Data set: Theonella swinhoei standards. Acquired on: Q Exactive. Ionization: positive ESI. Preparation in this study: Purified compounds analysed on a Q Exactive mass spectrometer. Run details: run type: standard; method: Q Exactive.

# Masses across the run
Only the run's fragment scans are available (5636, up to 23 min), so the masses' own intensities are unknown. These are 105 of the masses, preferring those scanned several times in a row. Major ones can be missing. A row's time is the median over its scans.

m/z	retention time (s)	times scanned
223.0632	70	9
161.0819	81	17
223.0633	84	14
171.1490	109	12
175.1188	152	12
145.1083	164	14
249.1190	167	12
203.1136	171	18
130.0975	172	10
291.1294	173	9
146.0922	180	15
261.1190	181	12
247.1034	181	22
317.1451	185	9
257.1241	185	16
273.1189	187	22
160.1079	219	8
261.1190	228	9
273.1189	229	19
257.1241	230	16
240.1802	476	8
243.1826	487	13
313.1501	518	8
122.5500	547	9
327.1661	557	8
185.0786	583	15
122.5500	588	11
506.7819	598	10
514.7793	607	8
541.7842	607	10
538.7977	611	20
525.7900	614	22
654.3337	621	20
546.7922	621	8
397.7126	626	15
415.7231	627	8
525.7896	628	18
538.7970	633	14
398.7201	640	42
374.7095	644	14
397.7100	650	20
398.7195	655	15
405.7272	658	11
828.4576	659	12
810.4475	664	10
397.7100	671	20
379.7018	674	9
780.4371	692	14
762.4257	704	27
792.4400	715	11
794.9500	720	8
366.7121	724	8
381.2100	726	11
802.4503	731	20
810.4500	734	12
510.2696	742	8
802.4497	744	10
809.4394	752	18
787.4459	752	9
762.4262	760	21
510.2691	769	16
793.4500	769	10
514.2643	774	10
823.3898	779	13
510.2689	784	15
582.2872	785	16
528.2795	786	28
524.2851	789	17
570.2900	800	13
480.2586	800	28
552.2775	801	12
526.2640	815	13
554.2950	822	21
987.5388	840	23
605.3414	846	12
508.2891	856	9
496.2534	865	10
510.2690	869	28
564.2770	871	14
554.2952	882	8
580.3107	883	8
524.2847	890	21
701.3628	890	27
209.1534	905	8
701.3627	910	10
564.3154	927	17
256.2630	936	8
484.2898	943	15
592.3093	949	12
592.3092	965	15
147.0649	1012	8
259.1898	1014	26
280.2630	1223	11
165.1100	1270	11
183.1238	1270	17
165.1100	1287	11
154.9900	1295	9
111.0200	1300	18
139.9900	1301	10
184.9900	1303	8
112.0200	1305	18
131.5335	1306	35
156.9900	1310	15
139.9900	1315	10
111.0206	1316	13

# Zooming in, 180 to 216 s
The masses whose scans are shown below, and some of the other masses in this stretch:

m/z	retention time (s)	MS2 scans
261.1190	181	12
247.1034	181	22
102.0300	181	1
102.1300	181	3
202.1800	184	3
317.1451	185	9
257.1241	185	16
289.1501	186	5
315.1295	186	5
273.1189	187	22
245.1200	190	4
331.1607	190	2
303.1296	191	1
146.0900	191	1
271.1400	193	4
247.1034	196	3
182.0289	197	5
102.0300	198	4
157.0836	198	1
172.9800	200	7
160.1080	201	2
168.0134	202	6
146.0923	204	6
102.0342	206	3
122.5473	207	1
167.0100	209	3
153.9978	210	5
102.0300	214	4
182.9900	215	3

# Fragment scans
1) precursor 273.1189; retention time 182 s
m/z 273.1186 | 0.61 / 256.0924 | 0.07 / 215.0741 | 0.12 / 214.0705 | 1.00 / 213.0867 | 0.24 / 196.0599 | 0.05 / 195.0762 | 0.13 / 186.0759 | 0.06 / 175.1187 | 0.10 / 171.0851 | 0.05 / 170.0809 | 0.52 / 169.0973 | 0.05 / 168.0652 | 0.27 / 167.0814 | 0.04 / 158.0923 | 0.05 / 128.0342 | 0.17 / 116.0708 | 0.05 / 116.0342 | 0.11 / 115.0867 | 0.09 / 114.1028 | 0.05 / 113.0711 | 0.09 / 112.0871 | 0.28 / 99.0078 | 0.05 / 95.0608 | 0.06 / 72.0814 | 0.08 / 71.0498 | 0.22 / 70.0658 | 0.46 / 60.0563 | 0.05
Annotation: Ion C10H17N4O5+, likely [M+H]+ of C10H16N4O5; structure open. Estimated probability 0.92. Likely class: Carboxylic acids and derivatives.
Fragment ions: 273.1186 precursor; 256.0924 C10H14N3O5+ (NH3 lost); 214.0705 C7H10N4O4+•; 213.0867 C9H13N2O4+ (CH4N2O lost); 195.0762 C9H11N2O3+ (CH6N2O2 lost); 186.0759 C8H12NO4+ (C2H5N3O lost); 175.1187 C6H15N4O2+ (C4H2O3 lost); 170.0809 C8H12NO3+; 169.0973 C8H13N2O2+; 168.0652 C8H10NO3+; 167.0814 C8H11N2O2+; 158.0923 C6H12N3O2+; 128.0342 C5H6NO3+; 116.0708 C5H10NO2+; 116.0342 C4H6NO3+; 115.0867 C5H11N2O+; 114.1028 C5H12N3+; 113.0711 C5H9N2O+; 112.0871 C5H10N3+; 99.0078 C4H3O3+; 95.0608 C5H7N2+; 72.0814 C4H10N+; 71.0498 C4H7O+; 70.0658 C4H8N+

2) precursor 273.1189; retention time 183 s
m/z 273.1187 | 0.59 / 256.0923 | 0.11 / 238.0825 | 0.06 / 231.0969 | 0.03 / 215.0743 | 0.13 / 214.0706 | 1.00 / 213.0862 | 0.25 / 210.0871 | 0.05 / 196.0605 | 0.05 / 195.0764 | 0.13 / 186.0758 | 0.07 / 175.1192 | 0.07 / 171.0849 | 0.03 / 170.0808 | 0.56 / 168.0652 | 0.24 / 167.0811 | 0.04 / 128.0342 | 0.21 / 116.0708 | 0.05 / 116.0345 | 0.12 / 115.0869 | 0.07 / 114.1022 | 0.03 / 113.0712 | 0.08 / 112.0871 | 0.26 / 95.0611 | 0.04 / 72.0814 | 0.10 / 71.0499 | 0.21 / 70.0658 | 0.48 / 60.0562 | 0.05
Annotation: Ion C10H17N4O5+, likely [M+H]+ of C10H16N4O5; structure open. Estimated probability 0.92. Likely class: Carboxylic acids and derivatives.
Fragment ions: 273.1187 precursor; 256.0923 C10H14N3O5+ (NH3 lost); 238.0825 C10H12N3O4+ (H2O + NH3 lost); 210.0871 C9H12N3O3+ (CH5NO2 lost); 196.0605 C9H10NO4+ (CH7N3O lost); 195.0764 C9H11N2O3+ (CH6N2O2 lost); 186.0758 C8H12NO4+ (C2H5N3O lost); 175.1192 C6H15N4O2+ (C4H2O3 lost); 170.0808 C8H12NO3+; 168.0652 C8H10NO3+; 167.0811 C8H11N2O2+; 128.0342 C5H6NO3+; 116.0708 C5H10NO2+; 116.0345 C4H6NO3+; 115.0869 C5H11N2O+; 113.0712 C5H9N2O+; 112.0871 C5H10N3+; 72.0814 C4H10N+; 71.0499 C4H7O+; 70.0658 C4H8N+

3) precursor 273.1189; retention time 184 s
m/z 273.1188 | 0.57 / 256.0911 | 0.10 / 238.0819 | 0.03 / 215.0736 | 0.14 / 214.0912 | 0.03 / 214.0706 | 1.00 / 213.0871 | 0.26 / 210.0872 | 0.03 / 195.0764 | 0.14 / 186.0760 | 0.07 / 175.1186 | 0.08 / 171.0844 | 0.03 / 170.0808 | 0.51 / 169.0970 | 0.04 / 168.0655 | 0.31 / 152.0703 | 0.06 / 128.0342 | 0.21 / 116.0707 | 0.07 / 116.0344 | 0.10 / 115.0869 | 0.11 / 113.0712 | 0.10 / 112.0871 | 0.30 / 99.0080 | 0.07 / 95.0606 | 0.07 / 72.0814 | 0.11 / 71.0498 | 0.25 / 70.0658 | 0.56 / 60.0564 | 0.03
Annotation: Ion C10H17N4O5+, likely [M+H]+ of C10H16N4O5; structure open. Estimated probability 0.92. Likely class: Carboxylic acids and derivatives.
Fragment ions: 273.1188 precursor; 213.0871 C9H13N2O4+ (CH4N2O lost); 195.0764 C9H11N2O3+ (CH6N2O2 lost); 186.0760 C8H12NO4+ (C2H5N3O lost); 175.1186 C6H15N4O2+ (C4H2O3 lost); 170.0808 C8H12NO3+; 168.0655 C8H10NO3+; 152.0703 C8H10NO2+; 128.0342 C5H6NO3+; 116.0707 C5H10NO2+; 116.0344 C4H6NO3+; 115.0869 C5H11N2O+; 113.0712 C5H9N2O+; 112.0871 C5H10N3+; 99.0080 C4H3O3+; 95.0606 C5H7N2+; 72.0814 C4H10N+; 71.0498 C4H7O+; 70.0658 C4H8N+

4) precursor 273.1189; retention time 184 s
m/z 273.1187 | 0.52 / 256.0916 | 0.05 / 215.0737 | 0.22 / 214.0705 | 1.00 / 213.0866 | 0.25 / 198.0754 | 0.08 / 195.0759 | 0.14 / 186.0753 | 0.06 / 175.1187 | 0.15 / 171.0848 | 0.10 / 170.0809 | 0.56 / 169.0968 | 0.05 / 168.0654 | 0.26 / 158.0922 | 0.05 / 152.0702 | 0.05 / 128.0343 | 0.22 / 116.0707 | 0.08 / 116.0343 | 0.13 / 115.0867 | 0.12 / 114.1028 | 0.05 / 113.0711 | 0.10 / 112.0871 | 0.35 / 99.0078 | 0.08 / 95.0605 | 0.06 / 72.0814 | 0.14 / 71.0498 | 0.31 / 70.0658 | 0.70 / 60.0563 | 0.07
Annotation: Ion C10H17N4O5+, likely [M+H]+ of C10H16N4O5; structure open. Estimated probability 0.92. Likely class: Carboxylic acids and derivatives.
Fragment ions: 273.1187 precursor; 214.0705 C7H10N4O4+•; 213.0866 C9H13N2O4+ (CH4N2O lost); 175.1187 C6H15N4O2+ (C4H2O3 lost); 170.0809 C8H12NO3+; 169.0968 C8H13N2O2+; 168.0654 C8H10NO3+; 158.0922 C6H12N3O2+; 152.0702 C8H10NO2+; 128.0343 C5H6NO3+; 116.0707 C5H10NO2+; 116.0343 C4H6NO3+; 115.0867 C5H11N2O+; 114.1028 C5H12N3+; 113.0711 C5H9N2O+; 112.0871 C5H10N3+; 99.0078 C4H3O3+; 95.0605 C5H7N2+; 72.0814 C4H10N+; 71.0498 C4H7O+; 70.0658 C4H8N+

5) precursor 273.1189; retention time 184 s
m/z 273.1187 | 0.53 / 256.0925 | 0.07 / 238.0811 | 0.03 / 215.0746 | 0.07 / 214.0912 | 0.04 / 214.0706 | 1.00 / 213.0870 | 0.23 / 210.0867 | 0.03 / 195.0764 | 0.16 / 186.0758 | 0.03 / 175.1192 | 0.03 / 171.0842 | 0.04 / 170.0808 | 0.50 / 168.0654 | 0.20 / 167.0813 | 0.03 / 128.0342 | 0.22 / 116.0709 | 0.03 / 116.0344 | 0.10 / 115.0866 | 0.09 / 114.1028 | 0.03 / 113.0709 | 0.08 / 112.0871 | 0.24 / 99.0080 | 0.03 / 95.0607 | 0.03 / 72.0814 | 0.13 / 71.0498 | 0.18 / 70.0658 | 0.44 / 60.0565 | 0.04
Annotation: Ion C10H17N4O5+, likely [M+H]+ of C10H16N4O5; structure open. Estimated probability 0.92. Likely class: Carboxylic acids and derivatives.
Fragment ions: 273.1187 precursor; 256.0925 C10H14N3O5+ (NH3 lost); 213.0870 C9H13N2O4+ (CH4N2O lost); 195.0764 C9H11N2O3+ (CH6N2O2 lost); 170.0808 C8H12NO3+; 168.0654 C8H10NO3+; 128.0342 C5H6NO3+; 116.0344 C4H6NO3+; 115.0866 C5H11N2O+; 113.0709 C5H9N2O+; 112.0871 C5H10N3+; 72.0814 C4H10N+; 71.0498 C4H7O+; 70.0658 C4H8N+

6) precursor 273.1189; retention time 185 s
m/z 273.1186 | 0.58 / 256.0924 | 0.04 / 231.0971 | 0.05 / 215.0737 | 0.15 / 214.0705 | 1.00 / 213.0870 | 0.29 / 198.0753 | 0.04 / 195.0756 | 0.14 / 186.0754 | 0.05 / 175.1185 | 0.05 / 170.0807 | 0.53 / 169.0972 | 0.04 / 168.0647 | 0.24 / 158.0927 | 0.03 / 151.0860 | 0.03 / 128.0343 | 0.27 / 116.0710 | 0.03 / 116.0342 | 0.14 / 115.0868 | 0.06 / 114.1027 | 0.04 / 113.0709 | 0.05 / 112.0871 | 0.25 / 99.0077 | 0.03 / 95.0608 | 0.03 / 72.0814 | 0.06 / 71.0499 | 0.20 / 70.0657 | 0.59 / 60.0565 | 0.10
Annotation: Ion C10H17N4O5+, likely [M+H]+ of C10H16N4O5; structure open. Estimated probability 0.92. Likely class: Carboxylic acids and derivatives.
Fragment ions: 273.1186 precursor; 256.0924 C10H14N3O5+ (NH3 lost); 231.0971 C9H15N2O5+ (CH2N2 lost); 214.0705 C7H10N4O4+•; 213.0870 C9H13N2O4+ (CH4N2O lost); 175.1185 C6H15N4O2+ (C4H2O3 lost); 170.0807 C8H12NO3+; 168.0647 C6H8N4O2+•; 128.0343 C5H6NO3+; 116.0342 C4H6NO3+; 115.0868 C5H11N2O+; 113.0709 C5H9N2O+; 112.0871 C5H10N3+; 72.0814 C4H10N+; 71.0499 C4H7O+; 70.0657 C4H8N+

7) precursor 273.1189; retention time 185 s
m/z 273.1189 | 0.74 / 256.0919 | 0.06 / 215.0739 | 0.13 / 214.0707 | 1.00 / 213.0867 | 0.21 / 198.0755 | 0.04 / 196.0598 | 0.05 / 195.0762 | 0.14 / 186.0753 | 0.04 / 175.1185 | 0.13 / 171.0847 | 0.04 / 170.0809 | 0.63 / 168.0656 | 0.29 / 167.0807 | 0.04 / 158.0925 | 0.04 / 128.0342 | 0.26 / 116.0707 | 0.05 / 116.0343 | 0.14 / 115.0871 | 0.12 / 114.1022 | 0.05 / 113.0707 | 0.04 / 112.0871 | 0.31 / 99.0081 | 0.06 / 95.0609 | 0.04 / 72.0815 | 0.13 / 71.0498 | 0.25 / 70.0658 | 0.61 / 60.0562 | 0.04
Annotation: Ion C10H17N4O5+, likely [M+H]+ of C10H16N4O5; structure open. Estimated probability 0.92. Likely class: Carboxylic acids and derivatives.
Fragment ions: 273.1189 precursor; 214.0707 C9H12NO5+ (CH5N3 lost); 213.0867 C9H13N2O4+ (CH4N2O lost); 195.0762 C9H11N2O3+ (CH6N2O2 lost); 175.1185 C6H15N4O2+ (C4H2O3 lost); 170.0809 C8H12NO3+; 168.0656 C8H10NO3+; 128.0342 C5H6NO3+; 116.0707 C5H10NO2+; 116.0343 C4H6NO3+; 115.0871 C5H11N2O+; 114.1022 C5H12N3+; 112.0871 C5H10N3+; 99.0081 C4H3O3+; 72.0815 C4H10N+; 71.0498 C4H7O+; 70.0658 C4H8N+

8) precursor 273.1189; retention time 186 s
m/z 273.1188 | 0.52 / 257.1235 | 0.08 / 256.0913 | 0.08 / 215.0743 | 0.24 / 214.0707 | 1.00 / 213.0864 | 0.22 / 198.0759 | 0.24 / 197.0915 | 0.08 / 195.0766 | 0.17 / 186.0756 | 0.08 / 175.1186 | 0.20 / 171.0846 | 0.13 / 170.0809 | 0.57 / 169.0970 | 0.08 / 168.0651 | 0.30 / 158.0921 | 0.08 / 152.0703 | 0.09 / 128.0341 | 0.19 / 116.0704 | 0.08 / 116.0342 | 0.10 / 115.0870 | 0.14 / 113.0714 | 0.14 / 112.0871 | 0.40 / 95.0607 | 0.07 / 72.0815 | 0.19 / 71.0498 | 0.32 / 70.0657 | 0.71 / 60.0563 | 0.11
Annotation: Ion C10H17N4O5+, likely [M+H]+ of C10H16N4O5; structure open. Estimated probability 0.92. Likely class: Carboxylic acids and derivatives.
Fragment ions: 273.1188 precursor; 214.0707 C9H12NO5+ (CH5N3 lost); 198.0759 C9H12NO4+ (CH5N3O lost); 195.0766 C9H11N2O3+ (CH6N2O2 lost); 175.1186 C6H15N4O2+ (C4H2O3 lost); 170.0809 C8H12NO3+; 169.0970 C8H13N2O2+; 168.0651 C8H10NO3+; 158.0921 C6H12N3O2+; 152.0703 C8H10NO2+; 128.0341 C5H6NO3+; 116.0704 C5H10NO2+; 116.0342 C4H6NO3+; 115.0870 C5H11N2O+; 113.0714 C5H9N2O+; 112.0871 C5H10N3+; 95.0607 C5H7N2+; 72.0815 C4H10N+; 71.0498 C4H7O+; 70.0657 C4H8N+

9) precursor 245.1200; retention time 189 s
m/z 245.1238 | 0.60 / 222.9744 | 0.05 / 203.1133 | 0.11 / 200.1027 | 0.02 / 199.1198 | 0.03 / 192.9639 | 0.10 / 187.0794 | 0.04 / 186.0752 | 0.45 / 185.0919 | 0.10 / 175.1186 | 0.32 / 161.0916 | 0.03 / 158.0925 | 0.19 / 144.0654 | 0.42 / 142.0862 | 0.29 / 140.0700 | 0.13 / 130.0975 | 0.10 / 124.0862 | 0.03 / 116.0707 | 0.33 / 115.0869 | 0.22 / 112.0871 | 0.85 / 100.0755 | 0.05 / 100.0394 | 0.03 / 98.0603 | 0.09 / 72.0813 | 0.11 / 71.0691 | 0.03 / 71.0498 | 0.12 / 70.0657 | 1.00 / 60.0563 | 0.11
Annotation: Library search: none. No formula scored well. By mass alone: 112.0871 C5H10N3+, 71.0498 C4H7O+.

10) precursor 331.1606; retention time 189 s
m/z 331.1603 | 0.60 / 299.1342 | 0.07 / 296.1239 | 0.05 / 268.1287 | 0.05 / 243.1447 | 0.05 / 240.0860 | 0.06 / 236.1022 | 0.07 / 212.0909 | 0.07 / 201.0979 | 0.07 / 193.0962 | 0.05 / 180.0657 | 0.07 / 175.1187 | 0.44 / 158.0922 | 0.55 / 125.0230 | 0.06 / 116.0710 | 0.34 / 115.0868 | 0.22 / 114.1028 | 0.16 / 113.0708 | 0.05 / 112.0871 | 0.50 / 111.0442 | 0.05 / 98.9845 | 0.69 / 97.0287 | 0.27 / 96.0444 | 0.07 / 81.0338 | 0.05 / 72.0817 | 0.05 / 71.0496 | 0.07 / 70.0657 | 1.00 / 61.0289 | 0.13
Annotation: Tentative composition C13H23N4O6+. Estimated probability 0.69.
Fragment ions: 331.1603 precursor; 296.1239 C13H18N3O5+ (H2O + NH3 lost); 268.1287 C12H18N3O4+ (CH5NO2 lost); 243.1447 C10H19N4O3+ (C3H4O3 lost); 201.0979 C7H13N4O3+; 180.0657 C9H10NO3+; 175.1187 C6H15N4O2+; 158.0922 C6H12N3O2+; 125.0230 C6H5O3+; 116.0710 C5H10NO2+; 115.0868 C5H11N2O+; 114.1028 C5H12N3+; 113.0708 C5H9N2O+; 112.0871 C5H10N3+; 111.0442 C6H7O2+; 97.0287 C5H5O2+; 96.0444 C5H6NO+; 81.0338 C5H5O+; 72.0817 C4H10N+; 71.0496 C4H7O+; 70.0657 C4H8N+; 61.0289 C2H5O2+

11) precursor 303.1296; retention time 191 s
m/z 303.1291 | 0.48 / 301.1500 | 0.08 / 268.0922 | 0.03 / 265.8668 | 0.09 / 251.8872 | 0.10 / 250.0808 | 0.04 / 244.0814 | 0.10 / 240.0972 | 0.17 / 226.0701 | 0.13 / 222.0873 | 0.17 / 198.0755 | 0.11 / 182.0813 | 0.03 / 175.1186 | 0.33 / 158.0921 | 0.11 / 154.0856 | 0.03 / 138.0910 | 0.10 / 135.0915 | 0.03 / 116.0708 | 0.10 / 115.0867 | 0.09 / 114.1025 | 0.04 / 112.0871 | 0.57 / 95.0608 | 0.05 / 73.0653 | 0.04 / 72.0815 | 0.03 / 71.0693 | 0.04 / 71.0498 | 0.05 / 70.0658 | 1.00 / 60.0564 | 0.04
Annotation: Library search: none. No formula scored well. By mass alone: 116.0708 C5H10NO2+, 115.0867 C5H11N2O+, 112.0871 C5H10N3+, 70.0658 C4H8N+.

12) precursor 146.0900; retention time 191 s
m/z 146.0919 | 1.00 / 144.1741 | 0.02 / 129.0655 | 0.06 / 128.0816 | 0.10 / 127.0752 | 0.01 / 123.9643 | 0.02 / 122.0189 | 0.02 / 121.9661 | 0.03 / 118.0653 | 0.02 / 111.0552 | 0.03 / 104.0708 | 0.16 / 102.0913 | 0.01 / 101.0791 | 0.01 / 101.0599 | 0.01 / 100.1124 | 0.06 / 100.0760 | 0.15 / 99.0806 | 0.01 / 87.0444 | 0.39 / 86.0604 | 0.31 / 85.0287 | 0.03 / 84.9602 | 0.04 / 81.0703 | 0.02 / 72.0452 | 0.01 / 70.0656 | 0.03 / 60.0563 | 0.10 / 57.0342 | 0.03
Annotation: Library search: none. No formula scored well.

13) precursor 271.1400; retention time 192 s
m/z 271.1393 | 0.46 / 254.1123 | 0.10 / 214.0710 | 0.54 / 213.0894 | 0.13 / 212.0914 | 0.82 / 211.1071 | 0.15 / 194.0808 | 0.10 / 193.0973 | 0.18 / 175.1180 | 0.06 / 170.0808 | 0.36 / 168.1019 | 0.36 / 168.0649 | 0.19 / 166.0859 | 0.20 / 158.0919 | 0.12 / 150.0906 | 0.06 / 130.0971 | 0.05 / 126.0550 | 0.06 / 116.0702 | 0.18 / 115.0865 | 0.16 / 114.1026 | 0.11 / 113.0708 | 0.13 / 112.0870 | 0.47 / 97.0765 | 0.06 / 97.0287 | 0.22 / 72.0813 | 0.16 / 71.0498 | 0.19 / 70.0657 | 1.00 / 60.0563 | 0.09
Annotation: Ion C11H19N4O4+, likely [M+H]+ of C11H18N4O4; structure open. Estimated probability 0.95. Likely class: Carboxylic acids and derivatives.
Fragment ions: 271.1393 precursor; 214.0710 C7H10N4O4+•; 194.0808 C10H12NO3+ (CH7N3O lost); 193.0973 C10H13N2O2+ (CH6N2O2 lost); 170.0808 C8H12NO3+; 168.1019 C9H14NO2+; 168.0649 C6H8N4O2+•; 166.0859 C9H12NO2+; 158.0919 C6H12N3O2+; 130.0971 C5H12N3O+; 126.0550 C6H8NO2+; 116.0702 C5H10NO2+; 115.0865 C5H11N2O+; 114.1026 C5H12N3+; 113.0708 C5H9N2O+; 112.0870 C5H10N3+; 97.0765 C5H9N2+; 97.0287 C5H5O2+; 72.0813 C4H10N+; 71.0498 C4H7O+; 70.0657 C4H8N+

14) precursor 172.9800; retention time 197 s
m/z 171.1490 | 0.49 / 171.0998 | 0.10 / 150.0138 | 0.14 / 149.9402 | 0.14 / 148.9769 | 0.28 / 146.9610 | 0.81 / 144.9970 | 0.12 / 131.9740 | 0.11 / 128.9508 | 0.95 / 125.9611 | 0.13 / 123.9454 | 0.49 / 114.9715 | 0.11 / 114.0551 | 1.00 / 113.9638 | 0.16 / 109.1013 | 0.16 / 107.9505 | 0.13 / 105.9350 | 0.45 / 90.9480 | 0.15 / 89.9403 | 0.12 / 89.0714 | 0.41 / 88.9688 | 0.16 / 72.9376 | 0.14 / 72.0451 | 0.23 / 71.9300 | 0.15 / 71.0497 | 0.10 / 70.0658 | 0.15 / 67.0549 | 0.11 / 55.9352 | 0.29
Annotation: Reads as inorganic or metal-containing ion. Estimated probability 0.80.

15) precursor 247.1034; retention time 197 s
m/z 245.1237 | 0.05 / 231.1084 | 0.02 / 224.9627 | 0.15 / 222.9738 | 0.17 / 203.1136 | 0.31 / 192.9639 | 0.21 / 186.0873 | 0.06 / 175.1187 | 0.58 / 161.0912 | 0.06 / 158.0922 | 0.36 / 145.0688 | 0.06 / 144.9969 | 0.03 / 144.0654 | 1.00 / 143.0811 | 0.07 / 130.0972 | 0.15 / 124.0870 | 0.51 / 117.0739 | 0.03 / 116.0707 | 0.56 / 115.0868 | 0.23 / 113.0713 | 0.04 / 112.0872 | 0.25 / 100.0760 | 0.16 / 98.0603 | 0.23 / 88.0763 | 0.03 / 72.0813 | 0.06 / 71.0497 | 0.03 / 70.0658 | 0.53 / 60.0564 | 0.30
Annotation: Ion C8H15N4O5+, likely [M+H]+ of C8H14N4O5; structure open. Estimated probability 0.97. Likely class: Carboxylic acids and derivatives.
Ranked candidates for C8H14N4O5 [M+H]+: 41% 5-carbamimidamido-2-(oxaloamino)pentanoic acid, N=C(N)NCCCC(NC(=O)C(=O)O)C(=O)O; 59% none of these
Fragment ions: 203.1136 C7H15N4O3+ (CO2 lost); 186.0873 C7H12N3O3+ (CH3NO2 lost); 175.1187 C6H15N4O2+ (C2O3 lost); 158.0922 C6H12N3O2+ (C2H3NO3 lost); 144.0654 C6H10NO3+; 143.0811 C6H11N2O2+; 130.0972 C5H12N3O+; 124.0870 C6H10N3+; 116.0707 C5H10NO2+; 115.0868 C5H11N2O+; 112.0872 C5H10N3+; 100.0760 C5H10NO+; 98.0603 C5H8NO+; 72.0813 C4H10N+; 70.0658 C4H8N+

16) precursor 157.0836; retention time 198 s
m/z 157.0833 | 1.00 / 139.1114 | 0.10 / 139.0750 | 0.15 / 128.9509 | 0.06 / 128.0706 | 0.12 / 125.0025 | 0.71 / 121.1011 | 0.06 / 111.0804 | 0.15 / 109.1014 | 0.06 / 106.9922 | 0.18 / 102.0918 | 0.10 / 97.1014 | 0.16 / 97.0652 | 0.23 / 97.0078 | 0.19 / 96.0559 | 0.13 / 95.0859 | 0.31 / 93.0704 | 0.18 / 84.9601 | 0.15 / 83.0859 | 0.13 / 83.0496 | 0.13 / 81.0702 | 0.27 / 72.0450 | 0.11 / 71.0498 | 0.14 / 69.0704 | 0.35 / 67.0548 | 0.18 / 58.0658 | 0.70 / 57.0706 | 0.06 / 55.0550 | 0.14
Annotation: Tentative composition C6H14NaO3+. The call may need more than this one scan.

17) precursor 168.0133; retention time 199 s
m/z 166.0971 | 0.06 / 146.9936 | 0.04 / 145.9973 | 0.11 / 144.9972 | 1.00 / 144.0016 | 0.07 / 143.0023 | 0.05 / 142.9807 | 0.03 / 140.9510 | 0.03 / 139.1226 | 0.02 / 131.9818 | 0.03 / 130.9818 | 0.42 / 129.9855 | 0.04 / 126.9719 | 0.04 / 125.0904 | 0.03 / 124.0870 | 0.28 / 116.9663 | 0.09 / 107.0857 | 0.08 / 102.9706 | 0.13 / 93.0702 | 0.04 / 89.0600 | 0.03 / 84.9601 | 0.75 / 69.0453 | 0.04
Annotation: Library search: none. No formula scored well.

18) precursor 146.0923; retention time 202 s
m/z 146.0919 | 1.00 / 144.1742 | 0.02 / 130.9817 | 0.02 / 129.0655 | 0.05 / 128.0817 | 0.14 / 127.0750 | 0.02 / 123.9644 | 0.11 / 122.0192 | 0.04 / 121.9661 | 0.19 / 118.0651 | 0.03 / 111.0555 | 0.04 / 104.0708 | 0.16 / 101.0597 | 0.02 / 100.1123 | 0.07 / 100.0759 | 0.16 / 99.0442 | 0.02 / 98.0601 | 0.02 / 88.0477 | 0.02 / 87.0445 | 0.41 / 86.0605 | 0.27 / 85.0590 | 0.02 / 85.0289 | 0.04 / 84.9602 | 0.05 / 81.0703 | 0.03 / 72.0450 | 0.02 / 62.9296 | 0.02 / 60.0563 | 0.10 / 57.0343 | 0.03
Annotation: Likely 4-guanidinobutanoic acid, NC(N)=NCCCC(=O)O (C5H11N3O2, [M+H]+). Estimated probability 0.76. Likely class: Carboxylic acids and derivatives.
Ranked candidates for C5H11N3O2 [M+H]+: 76% 4-guanidinobutanoic acid, NC(N)=NCCCC(=O)O; 24% none of these
Fragment ions: 146.0919 precursor; 129.0655 C5H9N2O2+ (NH3 lost); 128.0817 C5H10N3O+ (H2O lost); 111.0555 C5H7N2O+ (H2O + NH3 lost); 104.0708 C4H10NO2+ (CH2N2 lost); 87.0445 C4H7O2+ (piece *CCCC(=O)O); 86.0605 C4H8NO+ (CH4N2O lost); 85.0289 C4H5O2+ (CH7N3 lost); 57.0343 C3H5O+ (C2H7N3O lost)

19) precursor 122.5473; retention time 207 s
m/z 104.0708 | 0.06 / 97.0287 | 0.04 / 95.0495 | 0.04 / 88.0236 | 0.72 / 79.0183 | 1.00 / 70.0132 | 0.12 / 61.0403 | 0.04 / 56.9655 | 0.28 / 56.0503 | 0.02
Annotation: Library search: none. No formula scored well.

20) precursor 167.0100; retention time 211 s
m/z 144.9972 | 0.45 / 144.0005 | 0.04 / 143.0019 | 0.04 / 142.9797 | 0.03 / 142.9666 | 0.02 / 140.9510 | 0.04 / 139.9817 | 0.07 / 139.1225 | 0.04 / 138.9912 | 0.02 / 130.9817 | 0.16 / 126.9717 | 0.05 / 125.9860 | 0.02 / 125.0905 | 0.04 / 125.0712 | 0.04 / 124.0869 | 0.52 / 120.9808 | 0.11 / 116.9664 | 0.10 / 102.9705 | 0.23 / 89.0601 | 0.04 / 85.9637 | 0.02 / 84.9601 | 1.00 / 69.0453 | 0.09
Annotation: Reads as inorganic or metal-containing ion. Estimated probability 0.80.

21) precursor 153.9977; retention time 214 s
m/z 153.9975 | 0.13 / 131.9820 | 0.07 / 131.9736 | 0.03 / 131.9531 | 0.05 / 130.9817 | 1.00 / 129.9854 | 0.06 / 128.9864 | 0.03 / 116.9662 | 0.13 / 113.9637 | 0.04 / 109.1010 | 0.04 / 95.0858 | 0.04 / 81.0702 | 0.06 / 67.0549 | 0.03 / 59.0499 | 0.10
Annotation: Reads as inorganic or metal-containing ion. A better scan would help confirm this. Estimated probability 0.78.

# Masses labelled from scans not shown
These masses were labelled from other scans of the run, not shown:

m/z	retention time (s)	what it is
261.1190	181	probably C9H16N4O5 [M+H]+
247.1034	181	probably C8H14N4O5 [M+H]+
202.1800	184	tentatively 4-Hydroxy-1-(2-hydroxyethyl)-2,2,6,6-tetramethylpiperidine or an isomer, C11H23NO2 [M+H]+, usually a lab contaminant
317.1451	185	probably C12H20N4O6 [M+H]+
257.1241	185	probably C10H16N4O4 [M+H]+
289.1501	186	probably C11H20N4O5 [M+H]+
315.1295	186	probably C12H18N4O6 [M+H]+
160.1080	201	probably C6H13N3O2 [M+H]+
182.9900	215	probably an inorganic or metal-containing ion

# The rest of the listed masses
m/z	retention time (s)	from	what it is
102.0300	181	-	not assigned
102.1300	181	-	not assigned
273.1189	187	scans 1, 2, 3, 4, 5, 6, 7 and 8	probably C10H16N4O5 [M+H]+
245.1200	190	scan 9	not assigned
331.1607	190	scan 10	tentatively C13H23N4O6+
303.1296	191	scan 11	not assigned
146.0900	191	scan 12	not assigned
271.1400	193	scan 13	probably C11H18N4O4 [M+H]+
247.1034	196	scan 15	probably C8H14N4O5 [M+H]+
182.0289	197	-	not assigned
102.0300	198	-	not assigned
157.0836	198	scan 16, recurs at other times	tentatively C6H14NaO3+ (perhaps background, or a peak's tail)
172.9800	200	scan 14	probably an inorganic or metal-containing ion
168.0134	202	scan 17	not assigned
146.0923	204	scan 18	likely 4-guanidinobutanoic acid, C5H11N3O2 [M+H]+
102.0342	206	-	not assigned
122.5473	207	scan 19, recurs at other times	not assigned (perhaps background, or a peak's tail)
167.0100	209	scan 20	probably an inorganic or metal-containing ion
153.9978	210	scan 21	probably an inorganic or metal-containing ion
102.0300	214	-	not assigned